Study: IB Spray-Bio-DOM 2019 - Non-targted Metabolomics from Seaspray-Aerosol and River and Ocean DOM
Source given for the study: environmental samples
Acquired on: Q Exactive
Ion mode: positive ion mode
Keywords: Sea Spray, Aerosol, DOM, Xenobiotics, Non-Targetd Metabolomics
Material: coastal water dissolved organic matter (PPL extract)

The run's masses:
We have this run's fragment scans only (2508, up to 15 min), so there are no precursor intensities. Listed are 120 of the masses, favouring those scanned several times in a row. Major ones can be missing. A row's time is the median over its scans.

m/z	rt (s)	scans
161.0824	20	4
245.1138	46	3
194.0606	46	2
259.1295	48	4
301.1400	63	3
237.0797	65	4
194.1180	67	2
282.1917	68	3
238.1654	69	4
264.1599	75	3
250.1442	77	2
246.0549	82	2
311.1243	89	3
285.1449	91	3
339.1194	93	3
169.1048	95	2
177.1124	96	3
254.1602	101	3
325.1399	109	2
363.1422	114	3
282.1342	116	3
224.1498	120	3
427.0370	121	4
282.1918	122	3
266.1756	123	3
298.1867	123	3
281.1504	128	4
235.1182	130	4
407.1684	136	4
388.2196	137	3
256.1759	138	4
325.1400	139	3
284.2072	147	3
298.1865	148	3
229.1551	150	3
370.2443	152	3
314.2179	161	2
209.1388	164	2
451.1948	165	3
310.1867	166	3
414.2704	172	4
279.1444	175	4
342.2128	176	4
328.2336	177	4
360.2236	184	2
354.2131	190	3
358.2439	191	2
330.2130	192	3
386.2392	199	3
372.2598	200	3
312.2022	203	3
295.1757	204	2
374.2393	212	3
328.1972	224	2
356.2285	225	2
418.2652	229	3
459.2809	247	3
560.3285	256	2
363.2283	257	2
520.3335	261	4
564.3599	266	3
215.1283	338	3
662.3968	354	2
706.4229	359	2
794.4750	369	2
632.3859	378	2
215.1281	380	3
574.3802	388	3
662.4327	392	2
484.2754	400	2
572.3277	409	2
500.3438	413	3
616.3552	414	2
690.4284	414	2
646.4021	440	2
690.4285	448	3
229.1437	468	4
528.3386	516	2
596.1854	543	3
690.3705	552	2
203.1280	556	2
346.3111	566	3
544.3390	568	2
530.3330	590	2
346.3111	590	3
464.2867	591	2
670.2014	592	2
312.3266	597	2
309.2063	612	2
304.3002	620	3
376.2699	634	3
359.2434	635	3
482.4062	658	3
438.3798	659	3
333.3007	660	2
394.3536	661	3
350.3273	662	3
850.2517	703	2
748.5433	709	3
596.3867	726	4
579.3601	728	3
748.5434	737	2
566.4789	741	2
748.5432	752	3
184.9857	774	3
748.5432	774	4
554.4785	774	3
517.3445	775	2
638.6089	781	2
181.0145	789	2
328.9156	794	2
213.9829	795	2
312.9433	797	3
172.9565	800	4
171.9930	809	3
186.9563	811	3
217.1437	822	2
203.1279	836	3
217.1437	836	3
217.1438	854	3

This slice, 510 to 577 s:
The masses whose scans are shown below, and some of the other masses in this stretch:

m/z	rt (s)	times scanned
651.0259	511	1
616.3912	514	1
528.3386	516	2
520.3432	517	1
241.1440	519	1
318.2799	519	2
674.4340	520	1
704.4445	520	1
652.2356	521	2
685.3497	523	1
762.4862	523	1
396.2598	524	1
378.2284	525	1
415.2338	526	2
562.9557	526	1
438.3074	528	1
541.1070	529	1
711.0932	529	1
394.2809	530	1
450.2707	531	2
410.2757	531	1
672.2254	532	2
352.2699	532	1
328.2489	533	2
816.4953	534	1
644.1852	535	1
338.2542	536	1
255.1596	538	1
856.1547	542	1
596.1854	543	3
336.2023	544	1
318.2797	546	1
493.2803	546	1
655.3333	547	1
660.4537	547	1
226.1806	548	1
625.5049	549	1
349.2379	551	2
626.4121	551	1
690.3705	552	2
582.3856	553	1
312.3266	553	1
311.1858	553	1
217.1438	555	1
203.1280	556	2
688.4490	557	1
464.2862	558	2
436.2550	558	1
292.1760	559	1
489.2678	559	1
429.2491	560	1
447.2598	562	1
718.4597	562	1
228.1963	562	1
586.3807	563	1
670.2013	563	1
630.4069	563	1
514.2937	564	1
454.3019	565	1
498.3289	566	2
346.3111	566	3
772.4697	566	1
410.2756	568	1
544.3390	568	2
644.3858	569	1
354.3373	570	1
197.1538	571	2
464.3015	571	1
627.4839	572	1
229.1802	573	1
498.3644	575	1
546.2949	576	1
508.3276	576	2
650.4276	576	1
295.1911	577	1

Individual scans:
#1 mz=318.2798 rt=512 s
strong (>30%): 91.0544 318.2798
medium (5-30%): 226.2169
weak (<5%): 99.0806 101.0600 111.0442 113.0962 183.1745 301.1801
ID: Likely formula C21H36NO ([M]+, ion C21H36NO+). Class: Benzene and substituted derivatives.
Candidates for C21H36NO [M]+, with the chance of each: CCCCCCC(=O)CCCCC[N+](C)(C)Cc1ccccc1 (in silico): 18%; something else: 82%
Assigned peaks: 91.0544: C7H7+; 183.1745: C12H23O+; 226.2169: C14H28NO+; 318.2798: C21H36NO+ (precursor)

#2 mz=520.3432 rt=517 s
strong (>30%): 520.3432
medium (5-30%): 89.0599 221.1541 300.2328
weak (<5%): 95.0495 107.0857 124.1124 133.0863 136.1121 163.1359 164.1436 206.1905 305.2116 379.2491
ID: Ion formula probably C25H50N3O6S+. The call may need more than this one scan.
Assigned peaks: 95.0495: C6H7O+; 107.0857: C8H11+; 124.1124: C8H14N+; 136.1121: C9H14N+; 163.1359: C11H17N+•; 164.1436: C11H18N+; 206.1905: C14H24N+; 221.1541: C14H21O2+; 379.2491: C22H35O5+; 520.3432: C25H50N3O6S+ (precursor)

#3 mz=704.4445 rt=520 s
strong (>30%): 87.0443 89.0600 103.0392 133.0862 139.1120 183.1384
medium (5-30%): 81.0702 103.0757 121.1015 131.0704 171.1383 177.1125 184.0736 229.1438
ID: Small ions: 171.1383 C10H19O2+, 139.1120 C9H15O+, 131.0704 C6H11O3+, 121.1015 C9H13+, 103.0757 C5H11O2+, 103.0392 C4H7O3+, 89.0600 C4H9O2+, 87.0443 C4H7O2+, 81.0702 C6H9+. Tentative formulas, best first: C32H66NO15+, score 0.43. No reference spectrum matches.

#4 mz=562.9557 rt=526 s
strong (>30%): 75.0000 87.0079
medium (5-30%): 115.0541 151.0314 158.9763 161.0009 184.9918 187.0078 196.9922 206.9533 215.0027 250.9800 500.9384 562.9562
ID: Ion formula probably C25H15Cl4N2O3S+.
Assigned peaks: 75.0000: C3H4Cl+; 87.0079: C3H3O3+; 115.0541: C9H7+; 151.0314: C9H8Cl+; 158.9763: C7H5Cl2+; 184.9918: C9H7Cl2+; 187.0078: C9H9Cl2+; 196.9922: C10H7Cl2+; 215.0027: C10H9Cl2O+; 500.9384: C23H9Cl4N2O3+; 562.9562: C25H15Cl4N2O3S+ (precursor)

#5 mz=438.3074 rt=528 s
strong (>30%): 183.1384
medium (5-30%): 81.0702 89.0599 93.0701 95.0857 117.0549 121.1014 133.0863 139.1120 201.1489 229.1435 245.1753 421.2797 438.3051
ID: Likely formula C21H40O8 ([M+NH4]+, ion C21H44NO8+).
Assigned peaks: 81.0702: C6H9+; 89.0599: C4H9O2+; 93.0701: C7H9+; 95.0857: C7H11+; 117.0549: C5H9O3+; 121.1014: C9H13+; 139.1120: C9H15O+; 183.1384: C11H19O2+; 201.1489: C11H21O3+; 229.1435: C12H21O4+; 245.1753: C13H25O4+; 421.2797: C21H41O8+; 438.3051: C21H44NO8+ (precursor)

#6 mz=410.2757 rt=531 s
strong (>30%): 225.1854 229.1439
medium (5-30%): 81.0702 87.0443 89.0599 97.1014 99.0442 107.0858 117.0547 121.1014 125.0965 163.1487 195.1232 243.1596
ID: Small ions: 163.1487 C12H19+, 125.0965 C8H13O+, 121.1014 C9H13+, 117.0547 C5H9O3+, 107.0858 C8H11+, 99.0442 C5H7O2+, 97.1014 C7H13+, 89.0599 C4H9O2+, 87.0443 C4H7O2+, 81.0702 C6H9+. Tentative formulas, best first: C19H40NO8+, score 0.42. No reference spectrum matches.

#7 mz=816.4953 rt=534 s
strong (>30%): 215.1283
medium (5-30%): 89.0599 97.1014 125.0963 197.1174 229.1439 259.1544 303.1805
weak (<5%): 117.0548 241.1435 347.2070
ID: Ion formula probably C38H74NO17+.
Candidates for C38H70O17 [M+NH4]+, with the chance of each: O=C(O)CCCCCCCC(=O)OCCOCCOCCOCCOCCOCCOCCOCCOCCOCCOC(=O)CCCCCCCC(=O)O (in silico): 20%; something else: 80%
Assigned peaks: 89.0599: C4H9O2+; 97.1014: C7H13+; 117.0548: C5H9O3+; 125.0963: C8H13O+; 197.1174: C11H17O3+; 215.1283: C11H19O4+; 229.1439: C12H21O4+; 259.1544: C13H23O5+; 303.1805: C15H27O6+

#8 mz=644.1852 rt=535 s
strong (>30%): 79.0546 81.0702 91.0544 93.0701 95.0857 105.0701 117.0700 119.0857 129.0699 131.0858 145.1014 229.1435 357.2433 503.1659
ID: Neutral losses: C2H8NO4P to 503.1659. Small ions: 145.1014 C11H13+, 131.0858 C10H11+, 129.0699 C10H9+, 119.0857 C9H11+, 117.0700 C9H9+, 105.0701 C8H9+, 95.0857 C7H11+, 93.0701 C7H9+, 91.0544 C7H7+, 81.0702 C6H9+, 79.0546 C6H7+. Formula: undetermined. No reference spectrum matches.

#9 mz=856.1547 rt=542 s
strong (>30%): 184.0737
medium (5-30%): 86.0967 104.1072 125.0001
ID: Small ions: 104.1072 C5H14NO+, 86.0967 C5H12N+. Formula: undetermined. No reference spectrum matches.

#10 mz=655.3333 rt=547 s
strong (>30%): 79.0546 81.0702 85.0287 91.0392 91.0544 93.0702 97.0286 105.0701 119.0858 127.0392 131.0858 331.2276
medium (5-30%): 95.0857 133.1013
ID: Ion formula probably C33H51O13+.
Assigned peaks: 79.0546: C6H7+; 81.0702: C6H9+; 85.0287: C4H5O2+; 91.0392: C3H7O3+; 91.0544: C7H7+; 93.0702: C7H9+; 95.0857: C7H11+; 97.0286: C5H5O2+; 105.0701: C8H9+; 119.0858: C9H11+; 127.0392: C6H7O3+; 131.0858: C10H11+; 331.2276: C21H31O3+

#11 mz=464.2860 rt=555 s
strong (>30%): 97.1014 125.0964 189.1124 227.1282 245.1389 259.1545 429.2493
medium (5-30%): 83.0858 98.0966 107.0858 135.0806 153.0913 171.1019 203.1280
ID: Likely formula C22H38O9 ([M+NH4]+, ion C22H42NO9+).
Candidates for C22H38O9 [M+NH4]+, with the chance of each: COC(=O)CCCCCCCC(=O)OCC(O)COC(=O)CCCCCCCC(=O)O (in silico): 5%; COC(=O)CCCCCCCC(=O)OC(CO)COC(=O)CCCCCCCC(=O)O (in silico): 4%; COC(=O)CCCCCCCC(=O)OCC(CO)OC(=O)CCCCCCCC(=O)O (in silico): 4%; something else: 87%
Assigned peaks: 83.0858: C6H11+; 97.1014: C7H13+; 107.0858: C8H11+; 125.0964: C8H13O+; 135.0806: C9H11O+; 153.0913: C9H13O2+; 171.1019: C9H15O3+; 189.1124: C9H17O4+; 203.1280: C10H19O4+; 227.1282: C12H19O4+; 245.1389: C12H21O5+; 259.1545: C13H23O5+; 429.2493: C22H37O8+

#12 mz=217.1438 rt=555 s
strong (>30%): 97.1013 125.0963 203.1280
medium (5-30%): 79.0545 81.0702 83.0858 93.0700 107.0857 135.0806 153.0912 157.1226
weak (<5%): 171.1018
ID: Likely formula C11H20O4 ([M+H]+, ion C11H21O4+). Class: Fatty Acyls.
Candidates for C11H20O4 [M+H]+, with the chance of each: Dimethyl azelate, COC(=O)CCCCCCCC(=O)OC: 58%; 10-Methoxy-10-oxodecanoic acid, COC(=O)CCCCCCCCC(=O)O: 4%; something else: 38%
Assigned peaks: 79.0545: C6H7+; 81.0702: C6H9+; 83.0858: C6H11+; 93.0700: C7H9+; 97.1013: C7H13+; 107.0857: C8H11+; 125.0963: C8H13O+; 135.0806: C9H11O+; 153.0912: C9H13O2+; 157.1226: C9H17O2+; 203.1280: C10H19O4+

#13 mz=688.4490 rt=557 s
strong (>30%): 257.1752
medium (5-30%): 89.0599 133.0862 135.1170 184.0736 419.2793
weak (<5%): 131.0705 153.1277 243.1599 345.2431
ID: Ion formula probably C32H66NO14+. Another ion of the same compound would help confirm this.
Assigned peaks: 89.0599: C4H9O2+; 131.0705: C6H11O3+; 135.1170: C10H15+; 257.1752: C14H25O4+

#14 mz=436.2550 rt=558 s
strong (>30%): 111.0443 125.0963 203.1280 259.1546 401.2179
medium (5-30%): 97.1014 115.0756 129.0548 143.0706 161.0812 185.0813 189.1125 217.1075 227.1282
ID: Likely formula C20H34O9 ([M+NH4]+, ion C20H38NO9+).
Assigned peaks: 97.1014: C7H13+; 111.0443: C6H7O2+; 115.0756: C6H11O2+; 125.0963: C8H13O+; 129.0548: C6H9O3+; 143.0706: C7H11O3+; 161.0812: C7H13O4+; 185.0813: C9H13O4+; 189.1125: C9H17O4+; 203.1280: C10H19O4+; 217.1075: C10H17O5+; 227.1282: C12H19O4+; 259.1546: C13H23O5+; 401.2179: C20H33O8+

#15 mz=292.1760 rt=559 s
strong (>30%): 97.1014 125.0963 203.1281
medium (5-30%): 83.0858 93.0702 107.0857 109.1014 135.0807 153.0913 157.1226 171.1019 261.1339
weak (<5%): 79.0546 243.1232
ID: Ion formula probably C13H26NO6+.
Assigned peaks: 83.0858: C6H11+; 93.0702: C7H9+; 97.1014: C7H13+; 107.0857: C8H11+; 109.1014: C8H13+; 125.0963: C8H13O+; 135.0807: C9H11O+; 153.0913: C9H13O2+; 157.1226: C9H17O2+; 171.1019: C9H15O3+; 203.1281: C10H19O4+; 243.1232: C12H19O5+; 261.1339: C12H21O6+

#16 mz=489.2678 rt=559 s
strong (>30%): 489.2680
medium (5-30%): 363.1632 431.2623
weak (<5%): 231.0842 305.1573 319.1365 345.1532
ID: Likely formula C22H42O10 ([M+Na]+, ion C22H42NaO10+). Class: Carboxylic acids and derivatives.
Candidates for C22H42O10 [M+Na]+, with the chance of each: CCCCCCCC(=O)OCCOCCOCCOCCOCCOCCOCC(=O)O: 43%; CCCCC(CC)C(=O)OCCOCCOCCOCCOCCOCCOCC(=O)O: 28%; something else: 29%
Assigned peaks: 231.0842: C8H16NaO6+; 305.1573: C12H26NaO7+; 319.1365: C12H24NaO8+; 345.1532: C14H26NaO8+; 363.1632: C14H28NaO9+; 431.2623: C20H40NaO8+; 489.2680: C22H42NaO10+ (precursor)

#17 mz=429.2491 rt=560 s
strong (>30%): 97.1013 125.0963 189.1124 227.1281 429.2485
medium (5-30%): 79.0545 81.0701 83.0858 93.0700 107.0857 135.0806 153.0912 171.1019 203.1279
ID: Appears at about the same time as scan 11, and together they fit one molecule, C22H38O9, as [M+NH4]+ there and [M+H-H2O]+ here. So this ion is probably C22H37O8+.
Assigned peaks: 79.0545: C6H7+; 81.0701: C6H9+; 83.0858: C6H11+; 93.0700: C7H9+; 97.1013: C7H13+; 107.0857: C8H11+; 125.0963: C8H13O+; 135.0806: C9H11O+; 153.0912: C9H13O2+; 171.1019: C9H15O3+; 189.1124: C9H17O4+; 203.1279: C10H19O4+; 227.1281: C12H19O4+; 429.2485: C22H37O8+ (precursor)

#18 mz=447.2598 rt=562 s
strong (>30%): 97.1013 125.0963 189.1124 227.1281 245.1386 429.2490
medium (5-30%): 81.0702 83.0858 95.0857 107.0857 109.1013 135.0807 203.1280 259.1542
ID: Appears at about the same time as scan 11, and together they fit one molecule, C22H38O9, as [M+NH4]+ there and [M+H]+ here. So this ion is probably C22H39O9+.
Assigned peaks: 81.0702: C6H9+; 83.0858: C6H11+; 95.0857: C7H11+; 97.1013: C7H13+; 107.0857: C8H11+; 109.1013: C8H13+; 125.0963: C8H13O+; 135.0807: C9H11O+; 189.1124: C9H17O4+; 203.1280: C10H19O4+; 227.1281: C12H19O4+; 245.1386: C12H21O5+; 259.1542: C13H23O5+; 429.2490: C22H37O8+

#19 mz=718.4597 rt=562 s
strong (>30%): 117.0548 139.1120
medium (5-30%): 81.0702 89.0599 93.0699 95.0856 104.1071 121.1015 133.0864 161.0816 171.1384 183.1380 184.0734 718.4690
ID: Likely formula C33H64O15 ([M+NH4]+, ion C33H68NO15+). Class: Carboxylic acids and derivatives.
Assigned peaks: 81.0702: C6H9+; 89.0599: C4H9O2+; 93.0699: C7H9+; 95.0856: C7H11+; 117.0548: C5H9O3+; 121.1015: C9H13+; 139.1120: C9H15O+; 161.0816: C7H13O4+; 171.1384: C10H19O2+; 183.1380: C11H19O2+

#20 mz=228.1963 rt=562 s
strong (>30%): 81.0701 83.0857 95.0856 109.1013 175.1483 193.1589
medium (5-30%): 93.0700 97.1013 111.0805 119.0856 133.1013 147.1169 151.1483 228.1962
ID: Ion formula C13H26NO2+; adduct and structure open. Class: Fatty Acyls.
Assigned peaks: 81.0701: C6H9+; 83.0857: C6H11+; 93.0700: C7H9+; 95.0856: C7H11+; 97.1013: C7H13+; 109.1013: C8H13+; 111.0805: C7H11O+; 119.0856: C9H11+; 147.1169: C11H15+; 151.1483: C11H19+; 175.1483: C13H19+; 193.1589: C13H21O+; 228.1962: C13H26NO2+ (precursor)

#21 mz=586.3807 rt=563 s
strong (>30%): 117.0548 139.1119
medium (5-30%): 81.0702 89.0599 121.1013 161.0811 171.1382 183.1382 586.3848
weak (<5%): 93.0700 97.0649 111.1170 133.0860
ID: Likely formula C27H52O12 ([M+NH4]+, ion C27H56NO12+).
Assigned peaks: 81.0702: C6H9+; 89.0599: C4H9O2+; 93.0700: C7H9+; 117.0548: C5H9O3+; 121.1013: C9H13+; 139.1119: C9H15O+; 161.0811: C7H13O4+; 171.1382: C10H19O2+; 183.1382: C11H19O2+; 586.3848: C27H56NO12+ (precursor)

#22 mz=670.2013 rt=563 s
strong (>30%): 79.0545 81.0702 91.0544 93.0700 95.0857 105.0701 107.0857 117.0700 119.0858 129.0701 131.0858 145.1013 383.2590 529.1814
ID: Tentative formulas, best first: C26H40NO17S+, score 0.86. Assuming C26H40NO17S+: peaks explained: 145.1013 C11H13+, 131.0858 C10H11+, 129.0701 C10H9+, 119.0858 C9H11+, 117.0700 C9H9+, 107.0857 C8H11+, 105.0701 C8H9+, 95.0857 C7H11+, 93.0700 C7H9+, 91.0544 C7H7+, 81.0702 C6H9+, 79.0545 C6H7+. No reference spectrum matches.

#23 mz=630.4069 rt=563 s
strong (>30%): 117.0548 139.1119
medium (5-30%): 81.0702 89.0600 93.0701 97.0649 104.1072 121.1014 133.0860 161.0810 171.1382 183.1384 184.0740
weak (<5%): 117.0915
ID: Likely formula C29H56O13 ([M+NH4]+, ion C29H60NO13+). Class: Carboxylic acids and derivatives.
Assigned peaks: 81.0702: C6H9+; 89.0600: C4H9O2+; 93.0701: C7H9+; 97.0649: C6H9O+; 117.0548: C5H9O3+; 117.0915: C6H13O2+; 121.1014: C9H13+; 139.1119: C9H15O+; 161.0810: C7H13O4+; 171.1382: C10H19O2+; 183.1384: C11H19O2+

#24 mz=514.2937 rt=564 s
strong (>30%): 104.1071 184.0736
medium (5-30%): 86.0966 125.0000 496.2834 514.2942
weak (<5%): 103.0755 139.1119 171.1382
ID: LPC 18:5, C26H44NO7P, [M+H]+; lysophosphatidylcholine by its class-specific fragments.
Assigned peaks: 86.0966: C5H12N+; 104.1071: C5H14NO+; 125.0000: C2H6O4P+; 184.0736: C5H15NO4P+; 496.2834: C26H43NO6P+; 514.2942: C26H45NO7P+ (precursor)

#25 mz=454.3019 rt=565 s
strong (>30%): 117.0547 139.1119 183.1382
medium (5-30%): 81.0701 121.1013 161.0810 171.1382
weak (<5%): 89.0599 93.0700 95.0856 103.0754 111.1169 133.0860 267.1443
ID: Likely formula C21H40O9 ([M+NH4]+, ion C21H44NO9+).
Candidates for C21H40O9 [M+NH4]+, with the chance of each: COC(=O)CCCCCCCCOCCOCCOCCOCCOCC(=O)OC (in silico): 15%; something else: 85%
Assigned peaks: 81.0701: C6H9+; 89.0599: C4H9O2+; 93.0700: C7H9+; 103.0754: C5H11O2+; 117.0547: C5H9O3+; 121.1013: C9H13+; 139.1119: C9H15O+; 161.0810: C7H13O4+; 171.1382: C10H19O2+; 183.1382: C11H19O2+

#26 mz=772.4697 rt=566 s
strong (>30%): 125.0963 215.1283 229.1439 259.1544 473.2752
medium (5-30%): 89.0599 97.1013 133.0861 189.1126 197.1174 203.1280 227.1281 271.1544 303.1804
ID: Small ions: 125.0963 C8H13O+, 97.1013 C7H13+, 89.0599 C4H9O2+. Formula: undetermined. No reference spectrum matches.

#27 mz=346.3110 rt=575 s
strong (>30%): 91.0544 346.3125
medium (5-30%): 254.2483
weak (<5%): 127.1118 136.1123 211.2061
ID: Likely formula C23H40NO ([M]+, ion C23H40NO+). Class: Benzene and substituted derivatives.
Candidates for C23H40NO [M]+, with the chance of each: CC(=O)CCCCCCCCCCCC[N+](C)(C)Cc1ccccc1: 6%; CCCCCCCCCCCC(=O)CC[N+](C)(C)Cc1ccccc1 (in silico): 4%; CCCCCCCCC(=O)CCCCC[N+](C)(C)Cc1ccccc1 (in silico): 3%; something else: 87%
Assigned peaks: 91.0544: C7H7+; 136.1123: C9H14N+; 254.2483: C16H32NO+; 346.3125: C23H40NO+ (precursor)

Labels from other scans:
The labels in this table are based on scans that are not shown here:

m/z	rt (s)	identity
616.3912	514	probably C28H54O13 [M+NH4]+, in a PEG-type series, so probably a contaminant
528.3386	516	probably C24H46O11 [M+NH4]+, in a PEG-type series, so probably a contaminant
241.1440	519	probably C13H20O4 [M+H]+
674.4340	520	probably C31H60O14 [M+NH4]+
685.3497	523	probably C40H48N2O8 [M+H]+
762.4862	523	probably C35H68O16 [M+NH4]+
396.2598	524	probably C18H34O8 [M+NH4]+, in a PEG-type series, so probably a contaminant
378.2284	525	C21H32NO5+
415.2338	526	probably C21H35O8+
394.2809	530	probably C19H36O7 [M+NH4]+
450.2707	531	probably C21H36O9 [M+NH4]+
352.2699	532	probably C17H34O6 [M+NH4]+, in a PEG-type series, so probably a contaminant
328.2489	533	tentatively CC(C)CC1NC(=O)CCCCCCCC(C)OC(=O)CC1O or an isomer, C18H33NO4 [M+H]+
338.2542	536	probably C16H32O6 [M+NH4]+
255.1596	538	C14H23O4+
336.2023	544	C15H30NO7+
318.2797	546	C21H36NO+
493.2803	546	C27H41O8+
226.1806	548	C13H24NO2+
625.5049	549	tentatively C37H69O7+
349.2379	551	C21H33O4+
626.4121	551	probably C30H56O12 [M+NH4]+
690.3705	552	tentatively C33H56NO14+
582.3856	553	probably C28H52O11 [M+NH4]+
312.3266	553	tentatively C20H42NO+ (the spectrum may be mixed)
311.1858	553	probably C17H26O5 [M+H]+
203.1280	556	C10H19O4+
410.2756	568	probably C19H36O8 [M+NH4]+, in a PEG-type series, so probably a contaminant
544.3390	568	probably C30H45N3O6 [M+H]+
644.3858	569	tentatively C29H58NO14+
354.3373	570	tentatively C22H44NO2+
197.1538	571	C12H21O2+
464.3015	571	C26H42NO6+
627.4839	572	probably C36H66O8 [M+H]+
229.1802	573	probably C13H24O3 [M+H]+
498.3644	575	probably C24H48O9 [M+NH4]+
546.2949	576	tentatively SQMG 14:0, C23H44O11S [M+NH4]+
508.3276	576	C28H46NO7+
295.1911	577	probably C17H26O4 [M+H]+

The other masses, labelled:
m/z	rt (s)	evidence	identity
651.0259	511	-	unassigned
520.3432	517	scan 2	tentatively C25H50N3O6S+
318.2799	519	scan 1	probably C21H36NO [M]+
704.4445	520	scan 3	unassigned
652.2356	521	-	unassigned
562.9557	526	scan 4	tentatively C25H15Cl4N2O3S+
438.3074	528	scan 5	probably C21H40O8 [M+NH4]+
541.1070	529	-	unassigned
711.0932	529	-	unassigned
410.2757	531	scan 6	unassigned
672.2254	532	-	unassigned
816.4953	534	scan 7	tentatively C38H74NO17+
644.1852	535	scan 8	unassigned
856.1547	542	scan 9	unassigned
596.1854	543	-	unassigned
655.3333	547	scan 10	tentatively C33H51O13+
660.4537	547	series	likely an ethoxylated polymer, in a series 44.026 Da apart in neutral mass
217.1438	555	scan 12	probably C11H20O4 [M+H]+
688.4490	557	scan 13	tentatively C32H66NO14+
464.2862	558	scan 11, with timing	probably [M+NH4]+ of the molecule that gives 447.2598 (C22H38O9)
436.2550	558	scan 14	probably C20H34O9 [M+NH4]+
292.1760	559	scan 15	tentatively C13H26NO6+
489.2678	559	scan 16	probably C22H42O10 [M+Na]+
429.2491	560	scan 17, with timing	probably [M+H-H2O]+ of the molecule that gives 447.2598 (C22H38O9)
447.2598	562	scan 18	probably C22H38O9 [M+H]+
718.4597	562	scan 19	probably C33H64O15 [M+NH4]+
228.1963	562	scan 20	C13H26NO2+
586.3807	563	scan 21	probably C27H52O12 [M+NH4]+, in a PEG-type series, so probably a contaminant
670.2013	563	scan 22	unassigned
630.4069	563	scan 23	probably C29H56O13 [M+NH4]+, in a PEG-type series, so probably a contaminant
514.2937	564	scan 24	LPC 18:5, C26H44NO7P [M+H]+
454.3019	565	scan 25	probably C21H40O9 [M+NH4]+, in a PEG-type series, so probably a contaminant
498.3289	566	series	likely an ethoxylated polymer, in a series 44.026 Da apart in neutral mass
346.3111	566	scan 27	probably C23H40NO [M]+
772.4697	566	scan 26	unassigned
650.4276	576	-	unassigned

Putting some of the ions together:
- At 562 s, 3 masses probably come from one molecule, C22H38O9: 447.2598 [M+H]+, 464.2862 [M+NH4]+ and 429.2491 [M+H-H2O]+.